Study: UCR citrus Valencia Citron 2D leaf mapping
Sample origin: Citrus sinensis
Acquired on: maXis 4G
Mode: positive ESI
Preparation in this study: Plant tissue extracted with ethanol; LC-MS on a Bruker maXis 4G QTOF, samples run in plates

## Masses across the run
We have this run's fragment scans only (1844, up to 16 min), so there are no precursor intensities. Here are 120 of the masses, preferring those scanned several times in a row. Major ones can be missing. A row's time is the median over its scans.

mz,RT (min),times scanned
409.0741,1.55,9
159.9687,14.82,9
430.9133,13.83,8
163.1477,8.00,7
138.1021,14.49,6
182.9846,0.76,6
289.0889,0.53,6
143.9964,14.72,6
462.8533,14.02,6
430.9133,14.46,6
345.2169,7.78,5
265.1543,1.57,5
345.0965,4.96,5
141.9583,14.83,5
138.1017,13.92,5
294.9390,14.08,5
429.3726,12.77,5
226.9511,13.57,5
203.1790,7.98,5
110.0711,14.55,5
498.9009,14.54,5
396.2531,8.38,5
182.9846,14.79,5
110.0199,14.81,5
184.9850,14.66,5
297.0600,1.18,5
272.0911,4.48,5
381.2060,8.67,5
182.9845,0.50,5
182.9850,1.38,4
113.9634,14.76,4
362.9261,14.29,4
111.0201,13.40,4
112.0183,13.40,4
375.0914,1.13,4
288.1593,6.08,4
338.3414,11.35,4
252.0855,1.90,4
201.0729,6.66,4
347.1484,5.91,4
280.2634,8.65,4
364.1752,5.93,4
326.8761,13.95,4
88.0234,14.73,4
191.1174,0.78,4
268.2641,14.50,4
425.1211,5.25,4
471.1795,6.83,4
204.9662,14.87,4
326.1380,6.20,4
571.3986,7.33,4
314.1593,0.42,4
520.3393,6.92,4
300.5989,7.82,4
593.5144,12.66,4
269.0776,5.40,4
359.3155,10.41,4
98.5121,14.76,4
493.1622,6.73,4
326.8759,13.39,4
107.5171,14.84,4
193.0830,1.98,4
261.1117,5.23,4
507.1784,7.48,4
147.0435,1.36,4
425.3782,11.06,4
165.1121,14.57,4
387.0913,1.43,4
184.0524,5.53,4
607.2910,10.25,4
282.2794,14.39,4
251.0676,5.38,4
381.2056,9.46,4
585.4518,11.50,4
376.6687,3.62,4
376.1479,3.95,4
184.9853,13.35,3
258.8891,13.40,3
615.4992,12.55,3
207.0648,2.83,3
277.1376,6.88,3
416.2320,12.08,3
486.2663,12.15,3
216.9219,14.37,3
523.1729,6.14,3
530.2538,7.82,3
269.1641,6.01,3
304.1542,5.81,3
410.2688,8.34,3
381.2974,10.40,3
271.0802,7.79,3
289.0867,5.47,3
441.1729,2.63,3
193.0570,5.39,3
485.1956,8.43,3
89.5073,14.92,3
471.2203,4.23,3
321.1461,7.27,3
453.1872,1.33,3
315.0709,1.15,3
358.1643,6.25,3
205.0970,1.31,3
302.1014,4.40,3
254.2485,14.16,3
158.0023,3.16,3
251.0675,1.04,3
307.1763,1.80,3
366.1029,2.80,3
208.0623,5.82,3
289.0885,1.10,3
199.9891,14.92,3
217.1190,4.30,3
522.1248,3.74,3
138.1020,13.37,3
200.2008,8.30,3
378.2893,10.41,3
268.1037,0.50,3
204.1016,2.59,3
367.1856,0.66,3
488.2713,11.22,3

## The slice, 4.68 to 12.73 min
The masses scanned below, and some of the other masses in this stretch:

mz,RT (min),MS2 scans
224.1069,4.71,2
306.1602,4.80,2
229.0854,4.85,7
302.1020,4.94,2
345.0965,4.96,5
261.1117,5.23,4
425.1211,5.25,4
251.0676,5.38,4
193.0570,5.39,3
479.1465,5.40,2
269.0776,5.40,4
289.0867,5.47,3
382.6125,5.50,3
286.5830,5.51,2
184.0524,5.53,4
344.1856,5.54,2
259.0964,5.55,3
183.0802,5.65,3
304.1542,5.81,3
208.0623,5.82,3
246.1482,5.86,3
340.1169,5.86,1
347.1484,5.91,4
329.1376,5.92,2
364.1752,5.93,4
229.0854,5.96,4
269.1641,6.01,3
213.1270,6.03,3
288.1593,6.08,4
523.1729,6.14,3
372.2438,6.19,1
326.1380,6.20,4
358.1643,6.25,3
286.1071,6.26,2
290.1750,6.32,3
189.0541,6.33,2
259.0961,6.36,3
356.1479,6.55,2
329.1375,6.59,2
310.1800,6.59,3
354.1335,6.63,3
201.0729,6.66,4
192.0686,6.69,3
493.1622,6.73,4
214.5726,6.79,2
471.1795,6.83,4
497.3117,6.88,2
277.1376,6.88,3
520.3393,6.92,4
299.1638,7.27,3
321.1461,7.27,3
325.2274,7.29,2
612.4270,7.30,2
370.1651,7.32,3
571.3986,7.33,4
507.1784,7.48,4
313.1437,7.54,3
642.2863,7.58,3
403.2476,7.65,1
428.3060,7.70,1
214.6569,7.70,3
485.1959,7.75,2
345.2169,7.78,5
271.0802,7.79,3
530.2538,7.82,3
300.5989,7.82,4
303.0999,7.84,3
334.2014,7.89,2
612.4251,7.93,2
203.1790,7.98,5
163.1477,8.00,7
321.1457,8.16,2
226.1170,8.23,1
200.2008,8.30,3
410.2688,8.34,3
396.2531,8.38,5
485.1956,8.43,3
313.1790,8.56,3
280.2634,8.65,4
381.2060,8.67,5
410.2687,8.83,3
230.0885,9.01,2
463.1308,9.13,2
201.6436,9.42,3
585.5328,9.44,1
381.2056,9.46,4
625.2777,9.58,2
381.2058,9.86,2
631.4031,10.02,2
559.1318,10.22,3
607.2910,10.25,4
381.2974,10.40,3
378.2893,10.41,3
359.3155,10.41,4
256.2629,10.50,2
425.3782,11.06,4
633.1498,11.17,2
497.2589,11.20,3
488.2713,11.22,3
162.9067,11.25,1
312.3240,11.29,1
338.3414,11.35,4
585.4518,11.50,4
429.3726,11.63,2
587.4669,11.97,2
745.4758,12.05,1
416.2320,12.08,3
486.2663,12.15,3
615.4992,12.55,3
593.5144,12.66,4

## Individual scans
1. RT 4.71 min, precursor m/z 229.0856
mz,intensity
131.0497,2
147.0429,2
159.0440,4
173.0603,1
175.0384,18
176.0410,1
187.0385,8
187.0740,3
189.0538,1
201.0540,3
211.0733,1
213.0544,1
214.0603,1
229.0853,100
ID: Composition C14H13O3+; not identified further.
Annotated peaks:
- 229.0853: C14H13O3+ precursor
- 213.0544: C13H9O3+ (loss of CH4)
- 211.0733: C14H11O2+ (loss of H2O)
- 201.0540: C12H9O3+ (loss of C2H4)
- 189.0538: C11H9O3+ (loss of C3H4)
- 187.0740: C12H11O2+ (loss of C2H2O)
- 187.0385: C11H7O3+ (loss of C3H6)
- 175.0384: C10H7O3+ (loss of C4H6)
- 173.0603: C11H9O2+ (loss of C3H4O)
- 159.0440: C10H7O2+ (loss of C4H6O)
- 147.0429: C9H7O2+ (loss of C5H6O)
- 131.0497: C9H7O+ (loss of C5H6O2)

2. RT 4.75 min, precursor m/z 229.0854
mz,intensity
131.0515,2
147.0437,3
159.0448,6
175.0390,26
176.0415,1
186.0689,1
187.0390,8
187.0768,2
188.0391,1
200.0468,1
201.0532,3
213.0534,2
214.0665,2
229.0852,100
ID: Composition C14H13O3+; not identified further.
Annotated peaks:
- 229.0852: C14H13O3+ precursor
- 213.0534: C13H9O3+ (loss of CH4)
- 201.0532: C12H9O3+ (loss of C2H4)
- 187.0768: C12H11O2+ (loss of C2H2O)
- 187.0390: C11H7O3+ (loss of C3H6)
- 175.0390: C10H7O3+ (loss of C4H6)
- 159.0448: C10H7O2+ (loss of C4H6O)
- 147.0437: C9H7O2+ (loss of C5H6O)

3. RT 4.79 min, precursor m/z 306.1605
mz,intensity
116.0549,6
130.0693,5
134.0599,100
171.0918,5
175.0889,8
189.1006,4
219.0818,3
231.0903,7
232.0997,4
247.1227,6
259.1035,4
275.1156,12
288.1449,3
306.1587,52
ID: C19H20N3O+; most likely C19H19N3O as [M+H]+. No structure assigned.
Annotated peaks:
- 306.1587: C19H20N3O+ precursor
- 275.1156: C18H15N2O+ (loss of CH5N)
- 247.1227: C17H15N2+ (loss of C2H5NO)
- 231.0903: C16H11N2+ (loss of C3H9NO)
- 171.0918: C11H11N2+ (loss of C8H9NO)
- 134.0599: C8H8NO+ (loss of C11H12N2)

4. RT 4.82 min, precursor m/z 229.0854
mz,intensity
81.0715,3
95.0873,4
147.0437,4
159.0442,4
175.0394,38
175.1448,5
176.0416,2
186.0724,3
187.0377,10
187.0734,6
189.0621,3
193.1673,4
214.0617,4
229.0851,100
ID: Composition C14H13O3+; not identified further. May be an in-source fragment.
Annotated peaks:
- 229.0851: C14H13O3+ precursor
- 187.0734: C12H11O2+ (loss of C2H2O)
- 187.0377: C11H7O3+ (loss of C3H6)
- 175.0394: C10H7O3+ (loss of C4H6)
- 159.0442: C10H7O2+ (loss of C4H6O)
- 147.0437: C9H7O2+ (loss of C5H6O)

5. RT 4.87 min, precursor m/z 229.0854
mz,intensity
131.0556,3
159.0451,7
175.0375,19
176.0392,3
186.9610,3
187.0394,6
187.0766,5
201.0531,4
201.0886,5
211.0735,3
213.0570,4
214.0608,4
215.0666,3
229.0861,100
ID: Composition C14H13O3+; not identified further.
Annotated peaks:
- 229.0861: C14H13O3+ precursor
- 211.0735: C14H11O2+ (loss of H2O)
- 201.0531: C12H9O3+ (loss of C2H4)
- 187.0766: C12H11O2+ (loss of C2H2O)
- 187.0394: C11H7O3+ (loss of C3H6)
- 175.0375: C10H7O3+ (loss of C4H6)
- 159.0451: C10H7O2+ (loss of C4H6O)

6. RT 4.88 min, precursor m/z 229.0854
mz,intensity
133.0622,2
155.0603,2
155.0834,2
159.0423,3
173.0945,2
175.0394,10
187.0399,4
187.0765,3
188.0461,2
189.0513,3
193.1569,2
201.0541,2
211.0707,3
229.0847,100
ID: Composition C14H13O3+; not identified further.
Annotated peaks:
- 229.0847: C14H13O3+ precursor
- 201.0541: C12H9O3+ (loss of C2H4)
- 187.0765: C12H11O2+ (loss of C2H2O)
- 187.0399: C11H7O3+ (loss of C3H6)
- 175.0394: C10H7O3+ (loss of C4H6)
- 173.0945: C12H13O+ (loss of C2O2)

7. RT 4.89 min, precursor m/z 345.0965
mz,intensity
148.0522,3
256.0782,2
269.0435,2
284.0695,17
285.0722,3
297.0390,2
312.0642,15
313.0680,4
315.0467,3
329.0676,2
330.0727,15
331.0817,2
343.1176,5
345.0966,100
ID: Composition C18H17O7+; not identified further. Likely class: Flavonoids.
Annotated peaks:
- 345.0966: C18H17O7+ precursor
- 331.0817: C17H15O7+ (loss of CH2)
- 329.0676: C17H13O7+ (loss of CH4)
- 315.0467: C16H11O7+ (loss of C2H6)
- 297.0390: C16H9O6+
- 269.0435: C15H9O5+ (loss of C3H8O2)

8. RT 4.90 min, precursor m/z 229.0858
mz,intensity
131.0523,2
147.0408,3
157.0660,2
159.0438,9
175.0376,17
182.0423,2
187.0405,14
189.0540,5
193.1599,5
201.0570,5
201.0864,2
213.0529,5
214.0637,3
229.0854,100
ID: Composition C14H13O3+; not identified further. Likely class: Coumarins and derivatives.
Annotated peaks:
- 229.0854: C14H13O3+ precursor
- 213.0529: C13H9O3+ (loss of CH4)
- 189.0540: C11H9O3+ (loss of C3H4)
- 187.0405: C11H7O3+ (loss of C3H6)
- 175.0376: C10H7O3+ (loss of C4H6)
- 159.0438: C10H7O2+ (loss of C4H6O)
- 157.0660: C11H9O+ (loss of C3H4O2)

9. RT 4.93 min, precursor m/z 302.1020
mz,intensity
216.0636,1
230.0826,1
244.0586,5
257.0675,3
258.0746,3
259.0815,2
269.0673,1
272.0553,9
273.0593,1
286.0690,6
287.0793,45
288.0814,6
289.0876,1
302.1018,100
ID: C16H16NO5+; most likely C16H15NO5 as [M+H]+. No structure assigned. Likely class: Quinolines and derivatives.
Candidates for C16H15NO5 [M+H]+, with the chance of each:
- Citpressine I, COc1cc(O)c2c(=O)c3ccc(O)c(OC)c3n(C)c2c1, p=32%
- grandisine I, COc1cc(O)c2c(=O)c3ccc(OC)c(O)c3n(C)c2c1, p=9%
- not listed, p=59%
Annotated peaks:
- 302.1018: C16H16NO5+ precursor
- 286.0690: C15H12NO5+ (loss of CH4)
- 272.0553: C14H10NO5+ (loss of C2H6)
- 258.0746: C14H12NO4+ (loss of C2H4O)
- 244.0586: C13H10NO4+ (loss of C3H6O)

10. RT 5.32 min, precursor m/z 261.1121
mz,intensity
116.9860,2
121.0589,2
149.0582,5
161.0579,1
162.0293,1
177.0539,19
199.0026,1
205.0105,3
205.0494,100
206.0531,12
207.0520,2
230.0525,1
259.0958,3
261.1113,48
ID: C15H17O4+; most likely C15H16O4 as [M+H]+. No structure assigned. Likely class: Coumarins and derivatives.
Annotated peaks:
- 261.1113: C15H17O4+ precursor
- 205.0494: C11H9O4+ (loss of C4H8)
- 177.0539: C10H9O3+ (loss of C5H8O)
- 149.0582: C9H9O2+ (loss of C6H8O2)

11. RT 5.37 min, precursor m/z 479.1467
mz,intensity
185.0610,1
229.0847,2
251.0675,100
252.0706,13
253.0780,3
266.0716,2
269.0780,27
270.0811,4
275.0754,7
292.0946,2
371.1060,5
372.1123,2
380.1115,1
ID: Composition C28H24NaO6+; not identified further. Likely class: Coumarins and derivatives.
Annotated peaks:
- 269.0780: C14H14NaO4+
- 251.0675: C14H12NaO3+

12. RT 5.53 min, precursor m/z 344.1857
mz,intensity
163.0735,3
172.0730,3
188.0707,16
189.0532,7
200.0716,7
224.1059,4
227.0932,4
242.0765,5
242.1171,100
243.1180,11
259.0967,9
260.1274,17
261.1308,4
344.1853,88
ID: Composition C20H26NO4+; not identified further. Likely class: Quinolines and derivatives.
Annotated peaks:
- 344.1853: C20H26NO4+ precursor
- 260.1274: C15H18NO3+ (loss of C5H8O)
- 259.0967: C15H15O4+ (loss of C5H11N)
- 242.1171: C15H16NO2+ (loss of C5H10O2)
- 200.0716: C12H10NO2+ (loss of C8H16O2)
- 189.0532: C11H9O3+ (loss of C9H17NO)
- 188.0707: C11H10NO2+ (loss of C9H16O2)

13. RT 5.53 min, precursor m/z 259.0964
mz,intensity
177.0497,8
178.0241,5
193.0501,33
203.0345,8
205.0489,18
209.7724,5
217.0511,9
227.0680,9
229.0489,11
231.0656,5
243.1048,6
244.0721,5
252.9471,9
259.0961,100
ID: Composition C15H15O4+; not identified further.
Candidates for C15H14O4 [M+H]+, with the chance of each:
- Ptaeroxylin, CC1=CCc2c(cc3oc(C)cc(=O)c3c2O)OC1, p=31%
- CC1=CCc2c(cc(O)c3c(=O)cc(C)oc23)OC1, p=4%
- 3,7-dihydroxy-2,6-bis[(E)-prop-1-enyl]chromen-4-one, CC=Cc1cc2c(=O)c(O)c(C=CC)oc2cc1O, p=3%
- not listed, p=62%
Annotated peaks:
- 259.0961: C15H15O4+ precursor
- 231.0656: C13H11O4+ (loss of C2H4)
- 229.0489: C13H9O4+ (loss of C2H6)
- 227.0680: C14H11O3+ (loss of CH4O)
- 217.0511: C12H9O4+ (loss of C3H6)
- 205.0489: C11H9O4+ (loss of C4H6)
- 203.0345: C11H7O4+ (loss of C4H8)
- 193.0501: C10H9O4+ (loss of C5H6)

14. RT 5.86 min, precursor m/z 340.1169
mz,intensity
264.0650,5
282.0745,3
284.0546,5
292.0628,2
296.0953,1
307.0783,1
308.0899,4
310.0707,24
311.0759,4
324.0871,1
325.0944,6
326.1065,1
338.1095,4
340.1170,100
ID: C19H18NO5+; most likely C19H17NO5 as [M+H]+. No structure assigned. Likely class: Quinolines and derivatives.
Candidates for C19H17NO5 [M+H]+, with the chance of each:
- COc1c(O)ccc2c(=O)c3c(O)cc4c(c3[nH]c12)C=CC(C)(C)O4, p=20%
- Citracridone III, Cn1c2c(O)c(O)ccc2c(=O)c2c(O)cc3c(c21)C=CC(C)(C)O3, p=5%
- not listed, p=75%
Annotated peaks:
- 340.1170: C19H18NO5+ precursor
- 324.0871: C18H14NO5+ (loss of CH4)
- 310.0707: C17H12NO5+ (loss of C2H6)
- 308.0899: C18H14NO4+ (loss of CH4O)
- 292.0628: C17H10NO4+
- 284.0546: C15H10NO5+ (loss of C4H8)
- 282.0745: C16H12NO4+ (loss of C3H6O)
- 264.0650: C16H10NO3+ (loss of C3H8O2)

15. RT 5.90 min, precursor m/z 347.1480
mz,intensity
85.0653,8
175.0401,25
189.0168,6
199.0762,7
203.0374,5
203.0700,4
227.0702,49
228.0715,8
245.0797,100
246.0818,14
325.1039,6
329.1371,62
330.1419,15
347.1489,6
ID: C19H23O6+; most likely C19H22O6 as [M+H]+. No structure assigned. Likely class: Coumarins and derivatives.
Candidates for C19H22O6 [M+H]+, with the chance of each:
- CC(C)CC(=O)OC1C(O)c2c(ccc3ccc(=O)oc23)OC1(C)C, p=47%
- CCC(C)C(=O)OC1C(O)c2c(ccc3ccc(=O)oc23)OC1(C)C, p=8%
- CC(C)CC(=O)OC1c2c(ccc3ccc(=O)oc23)OC(C)(C)C1O, p=3%
- not listed, p=42%
Annotated peaks:
- 347.1489: C19H23O6+ precursor
- 329.1371: C19H21O5+ (loss of H2O)
- 245.0797: C14H13O4+ (loss of C5H10O2)
- 227.0702: C14H11O3+ (loss of C5H12O3)
- 203.0700: C12H11O3+ (loss of C7H12O3)
- 199.0762: C13H11O2+ (loss of C6H12O4)
- 175.0401: C10H7O3+ (loss of C9H16O3)
- 85.0653: C5H9O+

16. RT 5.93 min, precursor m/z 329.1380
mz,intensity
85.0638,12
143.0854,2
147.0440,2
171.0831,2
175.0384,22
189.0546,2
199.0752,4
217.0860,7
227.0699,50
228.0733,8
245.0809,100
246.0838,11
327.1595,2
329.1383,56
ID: Comes out with scan 15, and together they fit one molecule, C19H22O6, as [M+H]+ there and [M+H-H2O]+ here. That would make the ion C19H21O5+.
Candidates for C19H22O6 [M+H-H2O]+, with the chance of each:
- CC(C)CC(=O)OC1C(O)c2c(ccc3ccc(=O)oc23)OC1(C)C, p=13%
- not listed, p=87%
Annotated peaks:
- 329.1383: C19H21O5+ precursor
- 245.0809: C14H13O4+ (loss of C5H8O)
- 227.0699: C14H11O3+ (loss of C5H10O2)
- 217.0860: C13H13O3+ (loss of C6H8O2)
- 199.0752: C13H11O2+ (loss of C6H10O3)
- 175.0384: C10H7O3+ (loss of C9H14O2)
- 85.0638: C5H9O+

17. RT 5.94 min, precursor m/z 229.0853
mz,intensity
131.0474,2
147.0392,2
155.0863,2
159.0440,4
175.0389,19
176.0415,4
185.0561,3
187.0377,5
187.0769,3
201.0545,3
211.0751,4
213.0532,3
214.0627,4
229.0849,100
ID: C14H13O3+; most likely C14H12O3 as [M+H]+. No structure assigned.
Candidates for C14H12O3 [M+H]+, with the chance of each:
- Seselin, CC1(C)C=Cc2c(ccc3ccc(=O)oc23)O1, p=19%
- Xanthyletin, CC1(C)C=Cc2cc3ccc(=O)oc3cc2O1, p=11%
- not listed, p=70%
Annotated peaks:
- 229.0849: C14H13O3+ precursor
- 213.0532: C13H9O3+ (loss of CH4)
- 211.0751: C14H11O2+ (loss of H2O)
- 201.0545: C12H9O3+ (loss of C2H4)
- 187.0769: C12H11O2+ (loss of C2H2O)
- 187.0377: C11H7O3+ (loss of C3H6)
- 175.0389: C10H7O3+ (loss of C4H6)
- 159.0440: C10H7O2+ (loss of C4H6O)
- 155.0863: C12H11+ (loss of C2H2O3)

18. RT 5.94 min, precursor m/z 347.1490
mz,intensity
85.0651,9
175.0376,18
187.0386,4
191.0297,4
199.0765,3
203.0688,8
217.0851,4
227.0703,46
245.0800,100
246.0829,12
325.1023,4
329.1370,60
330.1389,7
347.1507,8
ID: C19H23O6+; most likely C19H22O6 as [M+H]+. No structure assigned. Likely class: Coumarins and derivatives.
Candidates for C19H22O6 [M+H]+, with the chance of each:
- CC(C)CC(=O)OC1C(O)c2c(ccc3ccc(=O)oc23)OC1(C)C, p=47%
- CCC(C)C(=O)OC1C(O)c2c(ccc3ccc(=O)oc23)OC1(C)C, p=8%
- CC(C)CC(=O)OC1c2c(ccc3ccc(=O)oc23)OC(C)(C)C1O, p=3%
- not listed, p=42%
Annotated peaks:
- 347.1507: C19H23O6+ precursor
- 329.1370: C19H21O5+ (loss of H2O)
- 245.0800: C14H13O4+ (loss of C5H10O2)
- 227.0703: C14H11O3+ (loss of C5H12O3)
- 203.0688: C12H11O3+ (loss of C7H12O3)
- 187.0386: C11H7O3+ (loss of C8H16O3)
- 175.0376: C10H7O3+ (loss of C9H16O3)
- 85.0651: C5H9O+

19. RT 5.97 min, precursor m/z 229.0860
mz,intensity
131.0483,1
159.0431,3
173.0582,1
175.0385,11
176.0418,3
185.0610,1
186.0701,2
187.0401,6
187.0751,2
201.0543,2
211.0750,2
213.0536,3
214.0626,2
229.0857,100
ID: Composition C14H13O3+; not identified further.
Annotated peaks:
- 229.0857: C14H13O3+ precursor
- 213.0536: C13H9O3+ (loss of CH4)
- 211.0750: C14H11O2+ (loss of H2O)
- 201.0543: C12H9O3+ (loss of C2H4)
- 187.0751: C12H11O2+ (loss of C2H2O)
- 187.0401: C11H7O3+ (loss of C3H6)
- 185.0610: C12H9O2+ (loss of C2H4O)
- 175.0385: C10H7O3+ (loss of C4H6)
- 173.0582: C11H9O2+ (loss of C3H4O)
- 159.0431: C10H7O2+ (loss of C4H6O)
- 131.0483: C9H7O+ (loss of C5H6O2)

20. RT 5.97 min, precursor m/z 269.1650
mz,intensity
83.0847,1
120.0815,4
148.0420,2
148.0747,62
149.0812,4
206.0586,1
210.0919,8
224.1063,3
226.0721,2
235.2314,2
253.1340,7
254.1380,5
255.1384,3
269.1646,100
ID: [M+H]+ of C17H20N2O. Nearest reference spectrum Michler`s ketone, CN(C)c1ccc(C(=O)c2ccc(N(C)C)cc2)cc1; the fit is partial, so an isomer is as likely. Class: Benzenoids / Benzene and substituted derivatives.
Annotated peaks:
- 269.1646: C17H21N2O+ precursor
- 253.1340: C16H17N2O+ (loss of CH4)
- 224.1063: C15H14NO+ (loss of C2H7N)
- 210.0919: C14H12NO+ (loss of C3H9N)
- 148.0747: C9H10NO+ (loss of C8H11N)
- 120.0815: C8H10N+ (loss of C9H11NO)

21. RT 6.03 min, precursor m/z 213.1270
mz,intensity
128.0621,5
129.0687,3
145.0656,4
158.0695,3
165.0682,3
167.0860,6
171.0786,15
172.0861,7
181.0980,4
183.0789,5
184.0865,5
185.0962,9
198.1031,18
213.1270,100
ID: Composition C15H17O+; not identified further.
Annotated peaks:
- 213.1270: C15H17O+ precursor
- 185.0962: C13H13O+ (loss of C2H4)
- 183.0789: C13H11O+ (loss of C2H6)
- 167.0860: C13H11+ (loss of C2H6O)
- 165.0682: C13H9+
- 145.0656: C10H9O+ (loss of C5H8)
- 129.0687: C10H9+ (loss of C5H8O)

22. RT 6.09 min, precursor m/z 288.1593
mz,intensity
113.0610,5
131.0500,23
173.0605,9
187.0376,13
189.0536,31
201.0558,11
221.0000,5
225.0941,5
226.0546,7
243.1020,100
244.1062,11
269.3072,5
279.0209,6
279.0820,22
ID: Composition C17H22NO3+; not identified further. Likely class: Coumarins and derivatives.
Annotated peaks:
- 243.1020: C15H15O3+ (loss of C2H7N)
- 201.0558: C12H9O3+ (loss of C5H13N)
- 189.0536: C11H9O3+ (loss of C6H13N)
- 187.0376: C11H7O3+ (loss of C6H15N)
- 173.0605: C11H9O2+ (loss of C6H13NO)
- 131.0500: C9H7O+ (loss of C8H15NO2)
- 113.0610: C6H9O2+ (loss of C11H13NO)

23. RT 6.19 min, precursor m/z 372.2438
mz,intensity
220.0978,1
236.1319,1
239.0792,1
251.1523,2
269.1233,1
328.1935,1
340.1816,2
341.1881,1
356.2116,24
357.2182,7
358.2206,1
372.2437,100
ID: C25H30N3, seen as [M]+. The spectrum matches Gentian violet cation, CN(C)c1ccc(C(=C2C=CC(=[N+](C)C)C=C2)c2ccc(N(C)C)cc2)cc1 (MSI level 2). Belongs to Benzenoids > Benzene and substituted derivatives.
Annotated peaks:
- 372.2437: C25H30N3+ precursor
- 356.2116: C24H26N3+ (loss of CH4)
- 251.1523: C17H19N2+ (loss of C8H11N)

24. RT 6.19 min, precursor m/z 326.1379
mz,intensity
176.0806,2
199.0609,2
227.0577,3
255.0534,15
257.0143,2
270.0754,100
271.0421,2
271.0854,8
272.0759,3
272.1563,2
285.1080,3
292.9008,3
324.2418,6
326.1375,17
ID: Composition C19H20NO4+; not identified further.
Candidates for C19H19NO4 [M+H]+, with the chance of each:
- Junosine, CC(C)=CCc1c(O)cc2c(c1O)c(=O)c1cccc(O)c1n2C, p=22%
- Buxifoliadine C, COc1cc2[nH]c3c(O)cccc3c(=O)c2c(O)c1CC=C(C)C, p=10%
- Glycocitrine-I, CC(C)=CCc1c(O)cc(O)c2c(=O)c3cccc(O)c3n(C)c12, p=6%
- not listed, p=62%
Annotated peaks:
- 326.1375: C19H20NO4+ precursor
- 270.0754: C15H12NO4+ (loss of C4H8)

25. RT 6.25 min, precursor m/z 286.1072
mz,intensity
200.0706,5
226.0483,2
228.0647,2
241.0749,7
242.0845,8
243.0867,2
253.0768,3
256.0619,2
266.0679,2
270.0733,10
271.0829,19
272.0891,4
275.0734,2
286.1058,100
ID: C16H16NO4+; most likely C16H15NO4 as [M+H]+. No structure assigned.
Annotated peaks:
- 286.1058: C16H16NO4+ precursor
- 270.0733: C15H12NO4+ (loss of CH4)
- 256.0619: C14H10NO4+ (loss of C2H6)
- 228.0647: C13H10NO3+ (loss of C3H6O)
- 226.0483: C13H8NO3+ (loss of C3H8O)
- 200.0706: C12H10NO2+ (loss of C4H6O2)

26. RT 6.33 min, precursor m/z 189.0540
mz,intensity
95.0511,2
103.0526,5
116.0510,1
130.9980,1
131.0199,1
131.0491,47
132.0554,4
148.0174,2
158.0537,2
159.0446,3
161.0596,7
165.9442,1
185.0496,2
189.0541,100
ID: Composition C11H9O3+; not identified further.
Annotated peaks:
- 189.0541: C11H9O3+ precursor
- 161.0596: C10H9O2+ (loss of CO)
- 159.0446: C10H7O2+ (loss of CH2O)
- 131.0491: C9H7O+ (loss of C2H2O2)
- 103.0526: C8H7+ (loss of C3H2O3)

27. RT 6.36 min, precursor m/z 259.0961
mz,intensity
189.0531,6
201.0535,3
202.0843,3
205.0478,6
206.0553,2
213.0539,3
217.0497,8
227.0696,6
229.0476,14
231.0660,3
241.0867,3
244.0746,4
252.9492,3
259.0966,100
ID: Composition C15H15O4+; not identified further.
Annotated peaks:
- 259.0966: C15H15O4+ precursor
- 241.0867: C15H13O3+ (loss of H2O)
- 231.0660: C13H11O4+ (loss of C2H4)
- 229.0476: C13H9O4+ (loss of C2H6)
- 227.0696: C14H11O3+ (loss of CH4O)
- 217.0497: C12H9O4+ (loss of C3H6)
- 213.0539: C13H9O3+ (loss of C2H6O)
- 205.0478: C11H9O4+ (loss of C4H6)
- 201.0535: C12H9O3+ (loss of C3H6O)
- 189.0531: C11H9O3+ (loss of C4H6O)

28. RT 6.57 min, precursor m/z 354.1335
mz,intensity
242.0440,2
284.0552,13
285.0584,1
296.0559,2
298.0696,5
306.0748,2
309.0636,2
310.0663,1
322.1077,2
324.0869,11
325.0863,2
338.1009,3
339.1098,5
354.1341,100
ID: Composition C20H20NO5+; not identified further.
Annotated peaks:
- 354.1341: C20H20NO5+ precursor
- 338.1009: C19H16NO5+ (loss of CH4)
- 324.0869: C18H14NO5+ (loss of C2H6)
- 322.1077: C19H16NO4+ (loss of CH4O)
- 306.0748: C18H12NO4+
- 298.0696: C16H12NO5+ (loss of C4H8)
- 296.0559: C16H10NO5+ (loss of C4H10)
- 284.0552: C15H10NO5+ (loss of C5H10)
- 242.0440: C13H8NO4+ (loss of C7H12O)

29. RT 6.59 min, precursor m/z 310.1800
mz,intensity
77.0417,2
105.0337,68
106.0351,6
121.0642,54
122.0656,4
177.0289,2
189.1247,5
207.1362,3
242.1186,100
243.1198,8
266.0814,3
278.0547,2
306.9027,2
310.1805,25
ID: Composition C20H24NO2+; not identified further. Likely class: Benzene and substituted derivatives.
Annotated peaks:
- 310.1805: C20H24NO2+ precursor
- 242.1186: C15H16NO2+ (loss of C5H8)
- 121.0642: C8H9O+ (loss of C12H15NO)
- 105.0337: C7H5O+

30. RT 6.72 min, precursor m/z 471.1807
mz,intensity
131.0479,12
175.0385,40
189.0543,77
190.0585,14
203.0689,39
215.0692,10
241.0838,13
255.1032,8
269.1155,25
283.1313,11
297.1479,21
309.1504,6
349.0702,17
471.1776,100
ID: C29H27O6+; most likely C29H26O6 as [M+H]+. No structure assigned. Likely class: Coumarins and derivatives.
Annotated peaks:
- 471.1776: C29H27O6+ precursor
- 349.0702: C20H13O6+ (loss of C9H14)
- 309.1504: C20H21O3+ (loss of C9H6O3)
- 297.1479: C19H21O3+ (loss of C10H6O3)
- 283.1313: C18H19O3+ (loss of C11H8O3)
- 269.1155: C17H17O3+
- 255.1032: C16H15O3+
- 241.0838: C15H13O3+
- 215.0692: C13H11O3+
- 203.0689: C12H11O3+
- 189.0543: C11H9O3+
- 175.0385: C10H7O3+
- 131.0479: C9H7O+

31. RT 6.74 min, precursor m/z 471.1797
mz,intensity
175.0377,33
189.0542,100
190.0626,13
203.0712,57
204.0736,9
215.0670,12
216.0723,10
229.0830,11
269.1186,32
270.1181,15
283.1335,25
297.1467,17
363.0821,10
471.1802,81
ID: C29H27O6+; most likely C29H26O6 as [M+H]+. No structure assigned. Likely class: Coumarins and derivatives.
Annotated peaks:
- 471.1802: C29H27O6+ precursor
- 297.1467: C19H21O3+ (loss of C10H6O3)
- 283.1335: C18H19O3+ (loss of C11H8O3)
- 269.1186: C17H17O3+
- 203.0712: C12H11O3+
- 189.0542: C11H9O3+
- 175.0377: C10H7O3+

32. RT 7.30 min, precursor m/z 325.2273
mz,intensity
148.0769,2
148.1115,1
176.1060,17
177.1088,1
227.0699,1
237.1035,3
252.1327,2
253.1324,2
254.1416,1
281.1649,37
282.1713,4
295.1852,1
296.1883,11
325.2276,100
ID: Composition C21H29N2O+; not identified further. Likely class: Benzene and substituted derivatives.
Annotated peaks:
- 325.2276: C21H29N2O+ precursor
- 281.1649: C18H21N2O+ (loss of C3H8)
- 253.1324: C16H17N2O+ (loss of C5H12)
- 176.1060: C11H14NO+ (loss of C10H15N)
- 148.0769: C9H10NO+ (loss of C12H19N)

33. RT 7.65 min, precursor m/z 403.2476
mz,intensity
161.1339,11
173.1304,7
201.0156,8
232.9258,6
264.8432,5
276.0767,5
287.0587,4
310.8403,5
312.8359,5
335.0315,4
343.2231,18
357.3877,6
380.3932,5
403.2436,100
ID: Best ion formula, uncertain: C22H36NaO5+. This scan alone may not settle the call.

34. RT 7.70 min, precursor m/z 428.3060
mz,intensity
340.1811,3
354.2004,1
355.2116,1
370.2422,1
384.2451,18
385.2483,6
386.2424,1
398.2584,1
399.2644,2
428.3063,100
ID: Composition C29H38N3+; not identified further.
Candidates for C29H38N3 [M]+, with the chance of each:
- CCNc1ccc(C(=C2C=CC(=[N+](CC)CC)C=C2)c2ccc(N(CC)CC)cc2)cc1, p=7%
- CCN(CC)c1ccc(C(=C2C=CC(=[N+](C)C)C=C2)c2ccc(N(CC)CC)cc2)cc1, p=6%
- not listed, p=87%
Annotated peaks:
- 428.3063: C29H38N3+ precursor
- 398.2584: C27H32N3+ (loss of C2H6)
- 384.2451: C26H30N3+ (loss of C3H8)

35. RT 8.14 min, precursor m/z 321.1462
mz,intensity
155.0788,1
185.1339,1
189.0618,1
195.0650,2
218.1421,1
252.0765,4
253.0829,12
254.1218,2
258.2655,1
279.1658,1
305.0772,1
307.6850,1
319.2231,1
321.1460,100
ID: C19H22NaO3+; most likely C19H22O3 as [M+Na]+. No structure assigned. Likely class: Coumarins and derivatives. This ion alone may not settle the call.
Annotated peaks:
- 321.1460: C19H22NaO3+ precursor
- 253.0829: C14H14NaO3+ (loss of C5H8)
- 185.1339: C14H17+ (loss of C5H5NaO3)

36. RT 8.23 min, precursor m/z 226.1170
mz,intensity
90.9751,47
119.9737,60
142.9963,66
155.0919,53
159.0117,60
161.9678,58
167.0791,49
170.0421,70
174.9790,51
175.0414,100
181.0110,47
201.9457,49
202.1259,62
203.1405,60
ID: No formula scored well. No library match.

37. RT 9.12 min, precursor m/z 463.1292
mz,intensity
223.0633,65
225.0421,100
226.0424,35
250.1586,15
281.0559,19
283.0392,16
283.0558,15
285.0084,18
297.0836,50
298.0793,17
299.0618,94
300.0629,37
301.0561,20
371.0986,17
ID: Likely siloxane background ion.

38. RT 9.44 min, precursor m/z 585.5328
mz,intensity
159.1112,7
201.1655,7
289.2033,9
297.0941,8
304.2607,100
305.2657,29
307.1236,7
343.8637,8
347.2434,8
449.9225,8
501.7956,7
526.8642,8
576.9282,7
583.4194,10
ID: Composition C36H70N2NaO2+; not identified further. This ion alone may not settle the call.
Annotated peaks:
- 159.1112: C7H15N2O2+

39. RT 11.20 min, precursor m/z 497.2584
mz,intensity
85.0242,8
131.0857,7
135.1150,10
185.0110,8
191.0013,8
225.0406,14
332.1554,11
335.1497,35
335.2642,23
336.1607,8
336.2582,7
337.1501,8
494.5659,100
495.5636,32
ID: Fragments with one fitting formula: 131.0857 C10H11+. No formula scored well. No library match.

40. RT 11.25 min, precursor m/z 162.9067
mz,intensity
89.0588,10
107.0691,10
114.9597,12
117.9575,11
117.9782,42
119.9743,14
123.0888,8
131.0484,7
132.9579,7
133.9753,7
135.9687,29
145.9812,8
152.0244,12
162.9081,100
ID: No formula scored well. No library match.

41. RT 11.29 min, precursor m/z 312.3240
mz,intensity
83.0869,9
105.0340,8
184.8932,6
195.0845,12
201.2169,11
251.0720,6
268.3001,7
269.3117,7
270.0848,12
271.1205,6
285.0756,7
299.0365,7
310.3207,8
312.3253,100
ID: Best ion formula, uncertain: C20H42NO+. This scan alone may not settle the call.

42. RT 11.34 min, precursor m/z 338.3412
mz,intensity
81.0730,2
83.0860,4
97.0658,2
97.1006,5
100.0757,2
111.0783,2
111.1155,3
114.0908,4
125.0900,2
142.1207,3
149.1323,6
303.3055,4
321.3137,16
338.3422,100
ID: C22H44NO+; most likely C22H43NO as [M+H]+. No structure assigned. Likely class: Fatty Acyls.
Annotated peaks:
- 338.3422: C22H44NO+ precursor
- 321.3137: C22H41O+ (loss of NH3)
- 303.3055: C22H39+ (loss of H2O + NH3)
- 149.1323: C11H17+
- 114.0908: C6H12NO+
- 111.1155: C8H15+
- 100.0757: C5H10NO+
- 97.1006: C7H13+
- 97.0658: C6H9O+
- 83.0860: C6H11+

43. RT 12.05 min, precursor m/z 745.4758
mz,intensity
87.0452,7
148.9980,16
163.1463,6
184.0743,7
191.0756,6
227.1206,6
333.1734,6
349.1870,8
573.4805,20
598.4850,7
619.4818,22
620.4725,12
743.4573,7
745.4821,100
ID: Fragments with one fitting formula: 87.0452 C4H7O2+. No formula scored well. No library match.

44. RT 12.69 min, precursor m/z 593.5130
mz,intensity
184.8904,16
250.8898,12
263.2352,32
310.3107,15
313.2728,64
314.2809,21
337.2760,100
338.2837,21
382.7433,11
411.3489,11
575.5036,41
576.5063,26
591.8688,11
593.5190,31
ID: Composition C37H69O5+; not identified further. Likely class: Glycerolipids.
Annotated peaks:
- 593.5190: C37H69O5+ precursor
- 575.5036: C37H67O4+ (loss of H2O)
- 411.3489: C25H47O4+ (loss of C12H22O)
- 337.2760: C21H37O3+
- 313.2728: C19H37O3+
- 263.2352: C18H31O+

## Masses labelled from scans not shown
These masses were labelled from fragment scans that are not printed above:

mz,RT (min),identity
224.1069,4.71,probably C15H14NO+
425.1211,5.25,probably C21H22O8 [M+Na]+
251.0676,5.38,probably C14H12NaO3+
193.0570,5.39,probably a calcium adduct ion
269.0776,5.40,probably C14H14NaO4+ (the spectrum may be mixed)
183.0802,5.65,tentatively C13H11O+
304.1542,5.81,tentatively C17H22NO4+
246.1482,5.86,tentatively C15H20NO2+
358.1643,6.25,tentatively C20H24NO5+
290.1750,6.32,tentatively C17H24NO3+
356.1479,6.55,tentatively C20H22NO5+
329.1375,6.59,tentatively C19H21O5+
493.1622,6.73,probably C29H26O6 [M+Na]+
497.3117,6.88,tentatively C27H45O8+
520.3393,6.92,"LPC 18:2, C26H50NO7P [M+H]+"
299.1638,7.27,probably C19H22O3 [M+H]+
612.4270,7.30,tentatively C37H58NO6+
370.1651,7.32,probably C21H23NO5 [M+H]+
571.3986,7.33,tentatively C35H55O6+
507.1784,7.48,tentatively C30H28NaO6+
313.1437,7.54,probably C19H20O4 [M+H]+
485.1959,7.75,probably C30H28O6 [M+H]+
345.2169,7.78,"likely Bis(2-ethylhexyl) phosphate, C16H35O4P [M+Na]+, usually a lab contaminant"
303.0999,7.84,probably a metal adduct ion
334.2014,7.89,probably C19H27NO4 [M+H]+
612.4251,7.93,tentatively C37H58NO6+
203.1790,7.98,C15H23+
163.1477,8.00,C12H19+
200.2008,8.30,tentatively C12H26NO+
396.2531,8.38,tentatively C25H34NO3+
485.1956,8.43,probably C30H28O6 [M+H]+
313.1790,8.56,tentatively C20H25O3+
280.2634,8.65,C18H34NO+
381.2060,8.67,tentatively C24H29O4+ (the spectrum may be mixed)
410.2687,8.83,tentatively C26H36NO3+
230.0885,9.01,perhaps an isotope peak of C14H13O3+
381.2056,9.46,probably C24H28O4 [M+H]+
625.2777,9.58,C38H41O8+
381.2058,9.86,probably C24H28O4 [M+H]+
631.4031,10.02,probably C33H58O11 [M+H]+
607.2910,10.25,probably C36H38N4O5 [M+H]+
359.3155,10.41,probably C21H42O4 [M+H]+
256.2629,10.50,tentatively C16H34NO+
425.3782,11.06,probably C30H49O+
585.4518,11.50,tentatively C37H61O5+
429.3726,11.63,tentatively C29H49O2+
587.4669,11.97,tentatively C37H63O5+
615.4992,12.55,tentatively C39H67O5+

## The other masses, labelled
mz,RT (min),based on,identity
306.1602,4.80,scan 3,probably C19H19N3O [M+H]+
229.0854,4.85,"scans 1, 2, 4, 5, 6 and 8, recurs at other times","C14H13O3+ (perhaps background, or a peak's tail)"
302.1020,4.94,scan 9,probably C16H15NO5 [M+H]+
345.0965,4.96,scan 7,C18H17O7+
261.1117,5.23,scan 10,probably C15H16O4 [M+H]+
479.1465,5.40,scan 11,C28H24NaO6+
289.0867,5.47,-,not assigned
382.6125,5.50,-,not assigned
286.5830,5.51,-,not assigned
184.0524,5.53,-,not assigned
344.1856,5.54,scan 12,C20H26NO4+
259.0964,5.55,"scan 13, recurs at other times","C15H15O4+ (perhaps background, or a peak's tail)"
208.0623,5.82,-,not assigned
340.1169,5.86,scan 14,probably C19H17NO5 [M+H]+
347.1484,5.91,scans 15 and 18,probably C19H22O6 [M+H]+
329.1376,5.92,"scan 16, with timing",probably [M+H-H2O]+ of the molecule that gives 347.1484 (C19H22O6)
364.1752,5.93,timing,probably [M+NH4]+ of the molecule that gives 347.1484 (C19H22O6)
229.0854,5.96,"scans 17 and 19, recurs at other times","probably C14H12O3 [M+H]+ (perhaps background, or a peak's tail)"
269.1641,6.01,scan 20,"tentatively Michler`s ketone or an isomer, C17H20N2O [M+H]+, usually a lab contaminant"
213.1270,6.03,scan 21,C15H17O+
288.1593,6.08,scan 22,C17H22NO3+
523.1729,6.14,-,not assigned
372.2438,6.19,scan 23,"putatively Gentian violet cation, C25H30N3 [M]+, usually a lab contaminant"
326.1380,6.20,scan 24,C19H20NO4+
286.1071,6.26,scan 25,probably C16H15NO4 [M+H]+
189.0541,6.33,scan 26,C11H9O3+
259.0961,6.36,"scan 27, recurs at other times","C15H15O4+ (perhaps background, or a peak's tail)"
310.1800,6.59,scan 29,C20H24NO2+
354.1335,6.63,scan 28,C20H20NO5+
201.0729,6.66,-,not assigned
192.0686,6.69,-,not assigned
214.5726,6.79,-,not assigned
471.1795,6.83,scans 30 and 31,probably C29H26O6 [M+H]+
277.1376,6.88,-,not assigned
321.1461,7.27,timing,probably [M+Na]+ of the molecule that gives 299.1638 (C19H22O3)
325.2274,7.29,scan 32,C21H29N2O+
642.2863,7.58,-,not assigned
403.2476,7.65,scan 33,tentatively C22H36NaO5+
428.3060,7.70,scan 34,C29H38N3+
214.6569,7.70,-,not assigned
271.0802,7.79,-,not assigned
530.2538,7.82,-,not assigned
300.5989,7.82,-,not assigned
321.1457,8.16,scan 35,probably C19H22O3 [M+Na]+
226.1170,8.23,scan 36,not assigned
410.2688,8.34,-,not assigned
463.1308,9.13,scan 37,probably a siloxane background ion
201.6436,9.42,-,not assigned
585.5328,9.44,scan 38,probably C36H70N2NaO2+
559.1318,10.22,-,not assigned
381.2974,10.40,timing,probably [M+Na]+ of the molecule that gives 359.3155 (C21H42O4)
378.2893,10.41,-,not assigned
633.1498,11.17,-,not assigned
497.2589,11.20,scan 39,not assigned
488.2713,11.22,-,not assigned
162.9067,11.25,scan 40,not assigned
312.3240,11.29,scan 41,tentatively C20H42NO+
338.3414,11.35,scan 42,probably C22H43NO [M+H]+
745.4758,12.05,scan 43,not assigned
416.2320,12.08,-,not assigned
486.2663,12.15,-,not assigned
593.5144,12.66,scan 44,C37H69O5+

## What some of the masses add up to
- At 5.91 min, 3 masses probably come from one molecule, C19H22O6: 347.1484 [M+H]+, 364.1752 [M+NH4]+ and 329.1376 [M+H-H2O]+.
- At 7.27 min, 2 masses probably come from one molecule, C19H22O3: 299.1638 [M+H]+ and 321.1461 [M+Na]+.
- At 10.41 min, 2 masses probably come from one molecule, C21H42O4: 359.3155 [M+H]+ and 381.2974 [M+Na]+.